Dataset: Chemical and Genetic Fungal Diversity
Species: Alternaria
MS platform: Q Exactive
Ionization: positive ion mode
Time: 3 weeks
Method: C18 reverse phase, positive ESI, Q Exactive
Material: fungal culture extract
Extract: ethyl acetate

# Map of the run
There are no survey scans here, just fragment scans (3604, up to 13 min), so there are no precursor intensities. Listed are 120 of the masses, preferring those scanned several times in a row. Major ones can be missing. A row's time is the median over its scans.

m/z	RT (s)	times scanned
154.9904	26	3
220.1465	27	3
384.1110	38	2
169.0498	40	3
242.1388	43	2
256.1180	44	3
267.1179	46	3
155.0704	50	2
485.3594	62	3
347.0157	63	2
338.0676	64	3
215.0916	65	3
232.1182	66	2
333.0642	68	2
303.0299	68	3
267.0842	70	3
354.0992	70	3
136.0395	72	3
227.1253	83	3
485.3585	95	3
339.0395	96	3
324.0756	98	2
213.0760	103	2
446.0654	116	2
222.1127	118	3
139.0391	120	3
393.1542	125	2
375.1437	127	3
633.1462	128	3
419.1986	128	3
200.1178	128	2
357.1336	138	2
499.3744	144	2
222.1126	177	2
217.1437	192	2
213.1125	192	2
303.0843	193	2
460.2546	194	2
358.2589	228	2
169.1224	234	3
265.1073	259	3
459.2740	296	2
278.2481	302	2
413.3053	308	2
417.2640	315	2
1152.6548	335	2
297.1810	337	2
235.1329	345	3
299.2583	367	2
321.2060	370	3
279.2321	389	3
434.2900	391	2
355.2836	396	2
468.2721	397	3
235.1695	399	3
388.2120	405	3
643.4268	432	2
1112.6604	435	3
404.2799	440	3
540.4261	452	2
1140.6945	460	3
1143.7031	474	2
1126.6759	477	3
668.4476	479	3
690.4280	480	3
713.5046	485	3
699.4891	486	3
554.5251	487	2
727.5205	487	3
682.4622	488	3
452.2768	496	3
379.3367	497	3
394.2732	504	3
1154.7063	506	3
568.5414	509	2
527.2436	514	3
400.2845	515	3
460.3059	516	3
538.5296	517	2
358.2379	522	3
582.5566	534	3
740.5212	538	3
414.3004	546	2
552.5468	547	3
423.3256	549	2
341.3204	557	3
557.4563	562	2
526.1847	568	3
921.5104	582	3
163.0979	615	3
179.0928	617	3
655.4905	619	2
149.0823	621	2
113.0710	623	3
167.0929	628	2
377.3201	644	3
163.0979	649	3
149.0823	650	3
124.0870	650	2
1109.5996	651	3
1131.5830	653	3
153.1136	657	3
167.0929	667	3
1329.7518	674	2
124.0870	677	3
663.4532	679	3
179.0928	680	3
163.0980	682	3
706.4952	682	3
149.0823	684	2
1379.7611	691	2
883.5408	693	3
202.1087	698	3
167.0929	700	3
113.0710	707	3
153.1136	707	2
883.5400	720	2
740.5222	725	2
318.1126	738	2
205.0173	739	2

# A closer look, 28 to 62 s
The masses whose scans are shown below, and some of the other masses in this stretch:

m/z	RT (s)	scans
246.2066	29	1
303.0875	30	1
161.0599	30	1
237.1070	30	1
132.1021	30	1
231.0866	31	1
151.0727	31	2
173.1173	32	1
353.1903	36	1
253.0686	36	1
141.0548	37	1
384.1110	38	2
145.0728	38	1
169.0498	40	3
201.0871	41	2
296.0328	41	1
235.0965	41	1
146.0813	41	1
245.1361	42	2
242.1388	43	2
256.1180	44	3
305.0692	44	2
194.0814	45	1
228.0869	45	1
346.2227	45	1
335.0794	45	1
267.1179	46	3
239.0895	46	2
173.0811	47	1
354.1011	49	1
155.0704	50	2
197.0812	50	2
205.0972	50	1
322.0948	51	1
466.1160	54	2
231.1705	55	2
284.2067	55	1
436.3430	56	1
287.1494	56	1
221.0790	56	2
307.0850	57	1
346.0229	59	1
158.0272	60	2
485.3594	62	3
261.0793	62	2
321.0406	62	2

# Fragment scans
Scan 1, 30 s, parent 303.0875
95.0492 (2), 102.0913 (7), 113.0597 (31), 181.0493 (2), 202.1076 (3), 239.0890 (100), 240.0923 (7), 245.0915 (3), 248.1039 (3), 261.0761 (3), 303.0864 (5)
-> Tentative composition C16H15O6+. This scan alone may not settle the call.

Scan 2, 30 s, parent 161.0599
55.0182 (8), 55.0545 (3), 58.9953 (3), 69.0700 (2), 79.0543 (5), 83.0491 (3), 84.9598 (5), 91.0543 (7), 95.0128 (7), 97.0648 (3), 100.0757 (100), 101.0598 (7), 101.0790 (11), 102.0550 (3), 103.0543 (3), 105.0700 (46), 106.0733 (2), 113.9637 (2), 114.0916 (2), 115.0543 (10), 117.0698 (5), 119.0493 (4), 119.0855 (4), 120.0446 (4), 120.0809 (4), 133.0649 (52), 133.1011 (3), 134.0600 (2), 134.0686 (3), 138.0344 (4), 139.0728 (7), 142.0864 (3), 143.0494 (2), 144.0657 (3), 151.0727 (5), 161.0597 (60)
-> Tentative composition C10H9O2+. May be an in-source fragment.

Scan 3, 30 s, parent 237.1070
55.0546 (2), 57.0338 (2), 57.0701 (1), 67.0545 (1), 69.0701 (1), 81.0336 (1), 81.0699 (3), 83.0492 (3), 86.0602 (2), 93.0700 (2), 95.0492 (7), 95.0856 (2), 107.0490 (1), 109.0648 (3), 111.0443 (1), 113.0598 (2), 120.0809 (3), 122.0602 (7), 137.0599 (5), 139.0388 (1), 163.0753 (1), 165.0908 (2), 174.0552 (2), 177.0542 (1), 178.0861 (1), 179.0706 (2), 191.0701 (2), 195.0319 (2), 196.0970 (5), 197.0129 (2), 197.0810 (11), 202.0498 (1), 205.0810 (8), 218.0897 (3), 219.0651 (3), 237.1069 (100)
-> Losses from the precursor: CH4O to 205.0810. Low-mass fragments fit 122.0602 C7H8NO+, 120.0809 C8H10N+, 109.0648 C7H9O+, 107.0490 C7H7O+, 95.0856 C7H11+, 95.0492 C6H7O+, 93.0700 C7H9+, 86.0602 C4H8NO+, 83.0492 C5H7O+, 81.0699 C6H9+, 81.0336 C5H5O+, 69.0701 C5H9+, 67.0545 C5H7+, 57.0701 C4H9+, 57.0338 C3H5O+, 55.0546 C4H7+. Commonly read as 120.0809 (phenylalanine immonium), though other structures fit.

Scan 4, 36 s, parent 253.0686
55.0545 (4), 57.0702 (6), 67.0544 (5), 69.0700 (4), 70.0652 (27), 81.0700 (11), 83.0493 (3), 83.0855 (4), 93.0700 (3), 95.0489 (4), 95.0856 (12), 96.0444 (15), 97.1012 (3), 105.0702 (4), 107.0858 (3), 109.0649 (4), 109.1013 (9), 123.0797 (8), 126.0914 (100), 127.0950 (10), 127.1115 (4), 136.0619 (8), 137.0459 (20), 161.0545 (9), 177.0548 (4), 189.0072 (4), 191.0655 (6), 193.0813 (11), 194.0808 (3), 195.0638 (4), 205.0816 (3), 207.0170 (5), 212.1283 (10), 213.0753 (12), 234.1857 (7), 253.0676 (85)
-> Low-mass fragments fit 137.0459 C5H5N4O+, 136.0619 C5H6N5+, 96.0444 C5H6NO+, 95.0856 C7H11+, 81.0700 C6H9+, 70.0652 C4H8N+, 57.0702 C4H9+. Commonly read as 70.0652 (proline immonium), though other structures fit.

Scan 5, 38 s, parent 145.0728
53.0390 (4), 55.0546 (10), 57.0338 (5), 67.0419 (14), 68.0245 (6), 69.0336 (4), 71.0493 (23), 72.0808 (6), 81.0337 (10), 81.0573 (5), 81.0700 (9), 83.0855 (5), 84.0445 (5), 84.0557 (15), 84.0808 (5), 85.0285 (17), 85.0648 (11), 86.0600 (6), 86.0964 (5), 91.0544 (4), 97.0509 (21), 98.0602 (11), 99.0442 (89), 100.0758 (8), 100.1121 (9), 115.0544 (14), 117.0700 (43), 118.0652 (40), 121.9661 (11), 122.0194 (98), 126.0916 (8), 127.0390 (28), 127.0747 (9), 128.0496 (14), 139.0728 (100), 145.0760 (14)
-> Low-mass fragments fit 100.0758 C5H10NO+, 99.0442 C5H7O2+, 98.0602 C5H8NO+, 97.0509 C3H5N4+, 86.0600 C4H8NO+, 85.0648 C5H9O+, 85.0285 C4H5O2+, 84.0808 C5H10N+, 84.0557 C3H6N3+, 84.0445 C4H6NO+, 81.0700 C6H9+, 72.0808 C4H10N+, 71.0493 C4H7O+, 68.0245 C2H2N3+, 55.0546 C4H7+.

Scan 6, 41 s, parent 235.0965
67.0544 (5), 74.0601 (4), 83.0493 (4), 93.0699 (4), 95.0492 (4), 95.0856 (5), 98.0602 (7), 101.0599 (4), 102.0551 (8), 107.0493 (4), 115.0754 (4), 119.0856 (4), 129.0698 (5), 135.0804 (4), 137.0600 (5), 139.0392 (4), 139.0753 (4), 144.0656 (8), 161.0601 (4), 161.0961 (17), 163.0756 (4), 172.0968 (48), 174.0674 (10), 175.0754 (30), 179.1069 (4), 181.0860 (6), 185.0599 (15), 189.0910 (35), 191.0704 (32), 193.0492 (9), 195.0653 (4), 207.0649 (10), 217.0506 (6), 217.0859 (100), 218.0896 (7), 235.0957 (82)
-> Ion C13H15O4+, likely [M+H]+ of C13H14O4; structure open.
Annotated peaks: 235.0957 C13H15O4+ precursor; 217.0859 C13H13O3+ (H2O lost); 207.0649 C11H11O4+ (C2H4 lost); 195.0653 C10H11O4+ (C3H4 lost); 193.0492 C10H9O4+ (C3H6 lost); 191.0704 C11H11O3+ (C2H4O lost); 189.0910 C12H13O2+ (CH2O2 lost); 185.0599 C12H9O2+; 181.0860 C10H13O3+ (C3H2O lost); 179.1069 C11H15O2+ (C2O2 lost); 175.0754 C11H11O2+ (C2H4O2 lost); 174.0674 C11H10O2+•; 163.0756 C10H11O2+ (C3H4O2 lost); 161.0961 C11H13O+ (C2H2O3 lost); 161.0601 C10H9O2+ (C3H6O2 lost); 139.0392 C7H7O3+ (C6H8O lost); 137.0600 C8H9O2+ (C5H6O2 lost); 129.0698 C10H9+; 95.0856 C7H11+; 95.0492 C6H7O+; 67.0544 C5H7+

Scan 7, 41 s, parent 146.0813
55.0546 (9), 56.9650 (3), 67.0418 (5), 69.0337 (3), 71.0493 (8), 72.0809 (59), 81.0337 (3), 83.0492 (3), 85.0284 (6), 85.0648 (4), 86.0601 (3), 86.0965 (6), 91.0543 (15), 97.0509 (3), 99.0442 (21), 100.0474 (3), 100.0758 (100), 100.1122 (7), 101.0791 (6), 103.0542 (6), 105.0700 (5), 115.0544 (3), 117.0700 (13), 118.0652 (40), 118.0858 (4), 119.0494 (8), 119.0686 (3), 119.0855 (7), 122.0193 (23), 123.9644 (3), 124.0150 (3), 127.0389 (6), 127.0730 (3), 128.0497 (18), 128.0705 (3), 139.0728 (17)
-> Ion C6H12NO3+, likely [M+H]+ of C6H11NO3; structure open. Class: Carboxylic acids and derivatives.
Possible structures for C6H11NO3 [M+H]+ (probability): 2-formamido-3-methylbutanoic acid, CC(C)C(NC=O)C(=O)O: 48%; other: 52%
Annotated peaks: 118.0858 C5H12NO2+ (CO lost); 100.0758 C5H10NO+ (CH2O2 lost); 99.0442 C5H7O2+ (CH5NO lost); 85.0284 C4H5O2+ (C2H7NO lost); 72.0809 C4H10N+ (C2H2O3 lost); 71.0493 C4H7O+ (C2H5NO2 lost); 55.0546 C4H7+ (C2H5NO3 lost)

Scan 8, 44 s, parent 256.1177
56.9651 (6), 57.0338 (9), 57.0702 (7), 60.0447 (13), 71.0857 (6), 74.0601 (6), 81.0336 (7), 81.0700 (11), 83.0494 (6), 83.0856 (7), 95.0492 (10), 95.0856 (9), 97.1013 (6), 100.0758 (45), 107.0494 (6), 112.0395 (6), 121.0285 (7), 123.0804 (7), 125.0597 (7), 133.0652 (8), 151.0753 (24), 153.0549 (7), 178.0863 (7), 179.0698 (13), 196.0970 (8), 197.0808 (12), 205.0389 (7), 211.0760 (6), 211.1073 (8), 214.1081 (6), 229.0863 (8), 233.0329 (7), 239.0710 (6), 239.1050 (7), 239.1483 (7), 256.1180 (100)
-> Composition C12H18NO5+; not identified further.
Possible structures for C12H17NO5 [M+H]+ (probability): Rubrobramide, CC(C)CC12NC(=O)C3(O)C(=O)CC(C)(OC13)O2: 10%; CCC(C)C12NC(=O)C3(O)C(=O)CC(C)(OC31)O2: 3%; other: 87%
Annotated peaks: 256.1180 C12H18NO5+ precursor; 214.1081 C10H16NO4+ (C2H2O lost); 197.0808 C10H13O4+ (C2H5NO lost); 196.0970 C10H14NO3+ (C2H4O2 lost); 179.0698 C10H11O3+ (C2H7NO2 lost); 178.0863 C10H12NO2+ (C2H6O3 lost); 153.0549 C8H9O3+; 151.0753 C9H11O2+; 133.0652 C9H9O+; 125.0597 C7H9O2+; 123.0804 C8H11O+; 121.0285 C7H5O2+; 112.0395 C5H6NO2+; 107.0494 C7H7O+; 100.0758 C5H10NO+; 97.1013 C7H13+; 95.0856 C7H11+; 95.0492 C6H7O+; 83.0856 C6H11+; 83.0494 C5H7O+; 81.0700 C6H9+; 81.0336 C5H5O+; 74.0601 C3H8NO+; 71.0857 C5H11+; 60.0447 C2H6NO+; 57.0702 C4H9+; 57.0338 C3H5O+

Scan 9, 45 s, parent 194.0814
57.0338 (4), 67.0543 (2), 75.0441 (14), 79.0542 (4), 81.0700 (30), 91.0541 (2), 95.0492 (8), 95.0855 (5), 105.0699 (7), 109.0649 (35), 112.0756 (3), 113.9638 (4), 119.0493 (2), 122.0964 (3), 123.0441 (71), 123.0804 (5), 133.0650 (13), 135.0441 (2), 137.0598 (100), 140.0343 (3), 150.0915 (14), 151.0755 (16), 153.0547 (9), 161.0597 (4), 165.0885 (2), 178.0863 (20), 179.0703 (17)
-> Composition C10H12NO3+; not identified further.
Annotated peaks: 153.0547 C8H9O3+ (C2H3N lost); 151.0755 C9H11O2+ (HNCO lost); 150.0915 C9H12NO+ (CO2 lost); 137.0598 C8H9O2+ (C2H3NO lost); 133.0650 C9H9O+ (CH3NO2 lost); 123.0804 C8H11O+ (C2HNO2 lost); 123.0441 C7H7O2+ (C3H5NO lost); 109.0649 C7H9O+ (C3H3NO2 lost); 105.0699 C8H9+ (C2H3NO3 lost); 95.0855 C7H11+ (C3HNO3 lost); 95.0492 C6H7O+ (C4H5NO2 lost); 81.0700 C6H9+; 75.0441 C3H7O2+; 57.0338 C3H5O+

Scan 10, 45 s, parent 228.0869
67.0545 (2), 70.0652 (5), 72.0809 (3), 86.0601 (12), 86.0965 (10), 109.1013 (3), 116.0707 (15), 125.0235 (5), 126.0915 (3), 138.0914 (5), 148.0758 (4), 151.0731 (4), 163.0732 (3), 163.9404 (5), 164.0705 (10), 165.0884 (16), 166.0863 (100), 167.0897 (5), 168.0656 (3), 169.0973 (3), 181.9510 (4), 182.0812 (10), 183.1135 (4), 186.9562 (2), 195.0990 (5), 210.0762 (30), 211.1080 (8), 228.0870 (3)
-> Ion C10H14NO5+, likely [M+H]+ of C10H13NO5; structure open.
Annotated peaks: 228.0870 C10H14NO5+ precursor; 210.0762 C10H12NO4+ (H2O lost); 182.0812 C9H12NO3+ (CH2O2 lost); 166.0863 C9H12NO2+ (CH2O3 lost); 164.0705 C9H10NO2+ (CH2O2 + H2O lost); 138.0914 C8H12NO+ (C2H2O4 lost); 125.0235 C6H5O3+; 116.0707 C5H10NO2+; 86.0601 C4H8NO+; 70.0652 C4H8N+

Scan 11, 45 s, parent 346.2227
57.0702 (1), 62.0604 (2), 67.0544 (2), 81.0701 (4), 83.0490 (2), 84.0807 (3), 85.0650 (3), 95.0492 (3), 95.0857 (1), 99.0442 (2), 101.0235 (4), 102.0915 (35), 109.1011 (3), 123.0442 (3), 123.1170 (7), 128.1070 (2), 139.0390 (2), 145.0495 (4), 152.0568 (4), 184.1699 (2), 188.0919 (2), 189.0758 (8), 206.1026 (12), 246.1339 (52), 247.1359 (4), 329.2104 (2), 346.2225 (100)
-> Ion C17H32NO6+, likely [M+H]+ of C17H31NO6; structure open.
Possible structures for C17H31NO6 [M+H]+ (probability): CC1(C)CC(O)CC(C)(C)N1CCOC(=O)CCC(=O)OCCO (in silico): 16%; COC(=O)CC(OCCN1C(C)(C)CC(O)CC1(C)C)C(=O)OC: 3%; other: 81%
Annotated peaks: 346.2225 C17H32NO6+ precursor; 246.1339 C11H20NO5+; 206.1026 C8H16NO5+; 189.0758 C8H13O5+; 188.0919 C8H14NO4+; 145.0495 C6H9O4+; 123.1170 C9H15+; 123.0442 C7H7O2+; 109.1011 C8H13+; 102.0915 C5H12NO+; 101.0235 C4H5O3+; 95.0492 C6H7O+; 85.0650 C5H9O+; 84.0807 C5H10N+; 81.0701 C6H9+

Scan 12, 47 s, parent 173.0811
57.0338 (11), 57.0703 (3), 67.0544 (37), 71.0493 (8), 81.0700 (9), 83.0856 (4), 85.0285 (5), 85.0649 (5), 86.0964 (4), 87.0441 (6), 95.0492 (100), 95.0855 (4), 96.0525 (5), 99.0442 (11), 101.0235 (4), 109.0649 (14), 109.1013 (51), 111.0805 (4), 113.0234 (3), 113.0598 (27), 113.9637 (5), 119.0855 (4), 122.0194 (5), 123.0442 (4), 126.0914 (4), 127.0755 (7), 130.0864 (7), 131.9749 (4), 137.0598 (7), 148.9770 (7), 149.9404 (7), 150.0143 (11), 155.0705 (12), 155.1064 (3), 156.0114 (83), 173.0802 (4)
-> Composition C8H13O4+; not identified further.
Annotated peaks: 173.0802 C8H13O4+ precursor; 155.0705 C8H11O3+ (H2O lost); 137.0598 C8H9O2+ (2 H2O lost); 127.0755 C7H11O2+ (CH2O2 lost); 123.0442 C7H7O2+; 113.0598 C6H9O2+ (C2H4O2 lost); 111.0805 C7H11O+ (CH2O3 lost); 109.0649 C7H9O+ (CH2O2 + H2O lost); 101.0235 C4H5O3+ (C4H8O lost); 99.0442 C5H7O2+ (C3H6O2 lost); 95.0492 C6H7O+ (C2H6O3 lost); 87.0441 C4H7O2+ (C4H6O2 lost); 85.0649 C5H9O+ (C3H4O3 lost); 85.0285 C4H5O2+ (C4H8O2 lost); 83.0856 C6H11+ (C2H2O4 lost); 81.0700 C6H9+ (C2H4O4 lost); 71.0493 C4H7O+; 67.0544 C5H7+; 57.0338 C3H5O+

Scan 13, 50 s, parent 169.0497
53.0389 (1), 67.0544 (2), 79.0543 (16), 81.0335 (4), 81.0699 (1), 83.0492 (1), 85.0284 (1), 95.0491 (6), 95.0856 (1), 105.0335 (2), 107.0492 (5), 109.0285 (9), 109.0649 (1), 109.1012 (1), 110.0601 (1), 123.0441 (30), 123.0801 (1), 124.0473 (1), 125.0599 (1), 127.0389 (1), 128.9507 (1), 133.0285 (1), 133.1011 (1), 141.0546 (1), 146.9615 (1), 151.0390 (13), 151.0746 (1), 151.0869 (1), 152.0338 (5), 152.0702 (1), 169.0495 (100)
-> Composition C8H9O4+; not identified further.
Annotated peaks: 169.0495 C8H9O4+ precursor; 151.0390 C8H7O3+ (H2O lost); 133.0285 C8H5O2+ (2 H2O lost); 127.0389 C6H7O3+ (C2H2O lost); 123.0441 C7H7O2+ (CH2O2 lost); 109.0285 C6H5O2+ (C2H4O2 lost); 107.0492 C7H7O+ (CH2O3 lost); 105.0335 C7H5O+ (CH2O2 + H2O lost); 95.0491 C6H7O+ (C2H2O3 lost); 81.0699 C6H9+ (C2O4 lost); 81.0335 C5H5O+ (C3H4O3 lost); 79.0543 C6H7+ (C2H2O4 lost); 67.0544 C5H7+

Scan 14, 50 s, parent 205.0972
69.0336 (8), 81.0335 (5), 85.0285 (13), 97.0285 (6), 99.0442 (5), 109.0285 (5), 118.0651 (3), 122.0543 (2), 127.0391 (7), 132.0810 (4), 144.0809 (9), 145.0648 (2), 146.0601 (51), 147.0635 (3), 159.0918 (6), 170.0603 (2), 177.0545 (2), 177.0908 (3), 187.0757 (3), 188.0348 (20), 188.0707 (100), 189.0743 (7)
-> [M+H]+ of C11H12N2O2. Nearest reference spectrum Tryptophan, NC(Cc1c[nH]c2ccccc12)C(=O)O; the fit is partial, so an isomer is as likely. Could also be O=C(O)CNCc1c[nH]c2ccccc12. (Organoheterocyclic compounds > Indoles and derivatives).
Annotated peaks: 188.0707 C11H10NO2+ (NH3 lost); 170.0603 C11H8NO+ (H2O + NH3 lost); 159.0918 C10H11N2+ (CH2O2 lost); 146.0601 C9H8NO+ (C2H5NO lost); 144.0809 C10H10N+ (CH3NO2 lost); 132.0810 C9H10N+ (C2H3NO2 lost); 118.0651 C8H8N+ (C3H5NO2 lost)

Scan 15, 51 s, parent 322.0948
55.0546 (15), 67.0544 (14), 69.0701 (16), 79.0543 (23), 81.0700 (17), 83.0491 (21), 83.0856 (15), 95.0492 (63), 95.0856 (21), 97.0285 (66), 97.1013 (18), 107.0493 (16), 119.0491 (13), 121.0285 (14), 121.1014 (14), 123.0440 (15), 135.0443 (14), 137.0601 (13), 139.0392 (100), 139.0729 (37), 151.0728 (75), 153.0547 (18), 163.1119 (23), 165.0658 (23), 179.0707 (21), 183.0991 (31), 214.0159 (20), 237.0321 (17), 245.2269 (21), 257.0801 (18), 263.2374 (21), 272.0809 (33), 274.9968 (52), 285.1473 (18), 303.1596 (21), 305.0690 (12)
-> Losses from the precursor: NH3 to 305.0690. Low-mass fragments fit 163.1119 C11H15O+, 153.0547 C8H9O3+, 139.0392 C7H7O3+, 137.0601 C8H9O2+, 123.0440 C7H7O2+, 107.0493 C7H7O+, 97.1013 C7H13+, 97.0285 C5H5O2+, 95.0856 C7H11+, 95.0492 C6H7O+, 83.0856 C6H11+, 83.0491 C5H7O+, 81.0700 C6H9+, 79.0543 C6H7+, 69.0701 C5H9+, 67.0544 C5H7+, 55.0546 C4H7+.

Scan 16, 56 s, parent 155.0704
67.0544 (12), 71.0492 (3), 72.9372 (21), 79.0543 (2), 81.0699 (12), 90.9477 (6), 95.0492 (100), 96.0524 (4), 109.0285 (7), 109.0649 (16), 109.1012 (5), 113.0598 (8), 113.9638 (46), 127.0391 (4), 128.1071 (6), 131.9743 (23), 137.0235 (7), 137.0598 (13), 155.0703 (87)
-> Composition C8H11O3+; not identified further.
Annotated peaks: 155.0703 C8H11O3+ precursor; 137.0598 C8H9O2+ (H2O lost); 127.0391 C6H7O3+ (C2H4 lost); 113.0598 C6H9O2+ (C2H2O lost); 109.0649 C7H9O+ (CH2O2 lost); 109.0285 C6H5O2+ (C2H6O lost); 95.0492 C6H7O+ (C2H4O2 lost); 81.0699 C6H9+ (C2H2O3 lost); 67.0544 C5H7+ (C3H4O3 lost)

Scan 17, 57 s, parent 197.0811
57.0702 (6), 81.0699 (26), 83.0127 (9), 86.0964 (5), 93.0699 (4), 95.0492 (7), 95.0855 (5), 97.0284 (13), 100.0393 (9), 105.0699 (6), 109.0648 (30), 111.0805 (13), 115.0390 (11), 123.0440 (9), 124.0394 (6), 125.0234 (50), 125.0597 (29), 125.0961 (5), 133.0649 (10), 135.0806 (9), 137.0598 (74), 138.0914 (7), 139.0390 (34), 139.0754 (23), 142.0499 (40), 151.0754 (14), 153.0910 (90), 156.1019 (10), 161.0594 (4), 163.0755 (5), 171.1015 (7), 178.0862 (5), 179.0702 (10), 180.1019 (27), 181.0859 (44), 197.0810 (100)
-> Composition C10H13O4+; not identified further.
Annotated peaks: 197.0810 C10H13O4+ precursor; 179.0702 C10H11O3+ (H2O lost); 161.0594 C10H9O2+ (2 H2O lost); 153.0910 C9H13O2+ (CO2 lost); 151.0754 C9H11O2+ (CH2O2 lost); 139.0754 C8H11O2+ (C2H2O2 lost); 139.0390 C7H7O3+ (C3H6O lost); 137.0598 C8H9O2+ (C2H4O2 lost); 135.0806 C9H11O+ (CH2O3 lost); 133.0649 C9H9O+ (CH2O2 + H2O lost); 125.0961 C8H13O+ (C2O3 lost); 125.0597 C7H9O2+ (C3H4O2 lost); 125.0234 C6H5O3+ (C4H8O lost); 123.0440 C7H7O2+ (C3H6O2 lost); 115.0390 C5H7O3+ (C5H6O lost); 111.0805 C7H11O+ (C3H2O3 lost); 109.0648 C7H9O+ (C3H4O3 lost); 105.0699 C8H9+ (C2H4O4 lost); 97.0284 C5H5O2+; 95.0855 C7H11+; 95.0492 C6H7O+; 93.0699 C7H9+; 83.0127 C4H3O2+; 81.0699 C6H9+; 57.0702 C4H9+

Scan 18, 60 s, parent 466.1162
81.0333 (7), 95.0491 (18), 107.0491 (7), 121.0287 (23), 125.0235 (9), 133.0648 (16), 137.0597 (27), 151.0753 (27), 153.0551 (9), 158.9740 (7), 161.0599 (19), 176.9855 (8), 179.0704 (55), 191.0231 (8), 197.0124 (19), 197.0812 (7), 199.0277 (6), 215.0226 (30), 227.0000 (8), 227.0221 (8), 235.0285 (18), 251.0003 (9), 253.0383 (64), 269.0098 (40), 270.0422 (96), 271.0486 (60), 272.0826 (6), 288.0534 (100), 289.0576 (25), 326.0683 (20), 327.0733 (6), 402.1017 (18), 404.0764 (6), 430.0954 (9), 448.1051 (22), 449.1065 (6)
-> Reads as metal adduct ion.

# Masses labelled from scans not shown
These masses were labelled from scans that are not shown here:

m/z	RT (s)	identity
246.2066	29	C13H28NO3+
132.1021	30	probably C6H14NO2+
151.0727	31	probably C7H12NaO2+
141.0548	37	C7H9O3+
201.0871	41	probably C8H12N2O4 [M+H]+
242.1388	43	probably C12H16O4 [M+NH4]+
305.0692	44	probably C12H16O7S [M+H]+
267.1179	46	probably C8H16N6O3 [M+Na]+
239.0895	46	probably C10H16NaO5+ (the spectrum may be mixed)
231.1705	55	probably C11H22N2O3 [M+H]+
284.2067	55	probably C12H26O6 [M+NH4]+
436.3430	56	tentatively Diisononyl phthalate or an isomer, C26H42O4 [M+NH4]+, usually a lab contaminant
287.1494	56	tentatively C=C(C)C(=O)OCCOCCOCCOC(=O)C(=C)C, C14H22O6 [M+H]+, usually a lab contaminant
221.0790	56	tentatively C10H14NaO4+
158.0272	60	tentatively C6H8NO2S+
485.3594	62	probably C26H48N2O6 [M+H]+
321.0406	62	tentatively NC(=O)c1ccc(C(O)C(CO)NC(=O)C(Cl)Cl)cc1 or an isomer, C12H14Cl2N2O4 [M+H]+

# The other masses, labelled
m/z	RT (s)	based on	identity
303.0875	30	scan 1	tentatively C16H15O6+
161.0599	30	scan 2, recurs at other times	tentatively C10H9O2+ (perhaps background, or a peak's tail)
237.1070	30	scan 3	not assigned
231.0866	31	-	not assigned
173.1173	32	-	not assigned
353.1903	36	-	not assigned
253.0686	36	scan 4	not assigned
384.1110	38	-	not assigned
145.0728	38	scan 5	not assigned
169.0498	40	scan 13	C8H9O4+
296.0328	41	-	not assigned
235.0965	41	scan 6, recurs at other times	probably C13H14O4 [M+H]+ (perhaps background, or a peak's tail)
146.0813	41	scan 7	probably C6H11NO3 [M+H]+
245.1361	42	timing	probably [M+H]+ of the molecule that gives 267.1179 (C8H16N6O3)
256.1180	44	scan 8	C12H18NO5+
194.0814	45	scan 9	C10H12NO3+
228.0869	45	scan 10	probably C10H13NO5 [M+H]+
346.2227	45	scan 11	probably C17H31NO6 [M+H]+
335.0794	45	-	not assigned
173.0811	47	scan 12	C8H13O4+
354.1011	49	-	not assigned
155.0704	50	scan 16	C8H11O3+
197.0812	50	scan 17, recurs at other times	C10H13O4+ (perhaps background, or a peak's tail)
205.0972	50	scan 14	tentatively Tryptophan or an isomer, C11H12N2O2 [M+H]+
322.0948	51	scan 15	not assigned
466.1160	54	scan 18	probably a metal adduct ion
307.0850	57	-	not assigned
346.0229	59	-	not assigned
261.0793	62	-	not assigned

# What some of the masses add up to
- At 46 s, 2 masses probably come from one molecule, C8H16N6O3: 267.1179 [M+Na]+ and 245.1361 [M+H]+.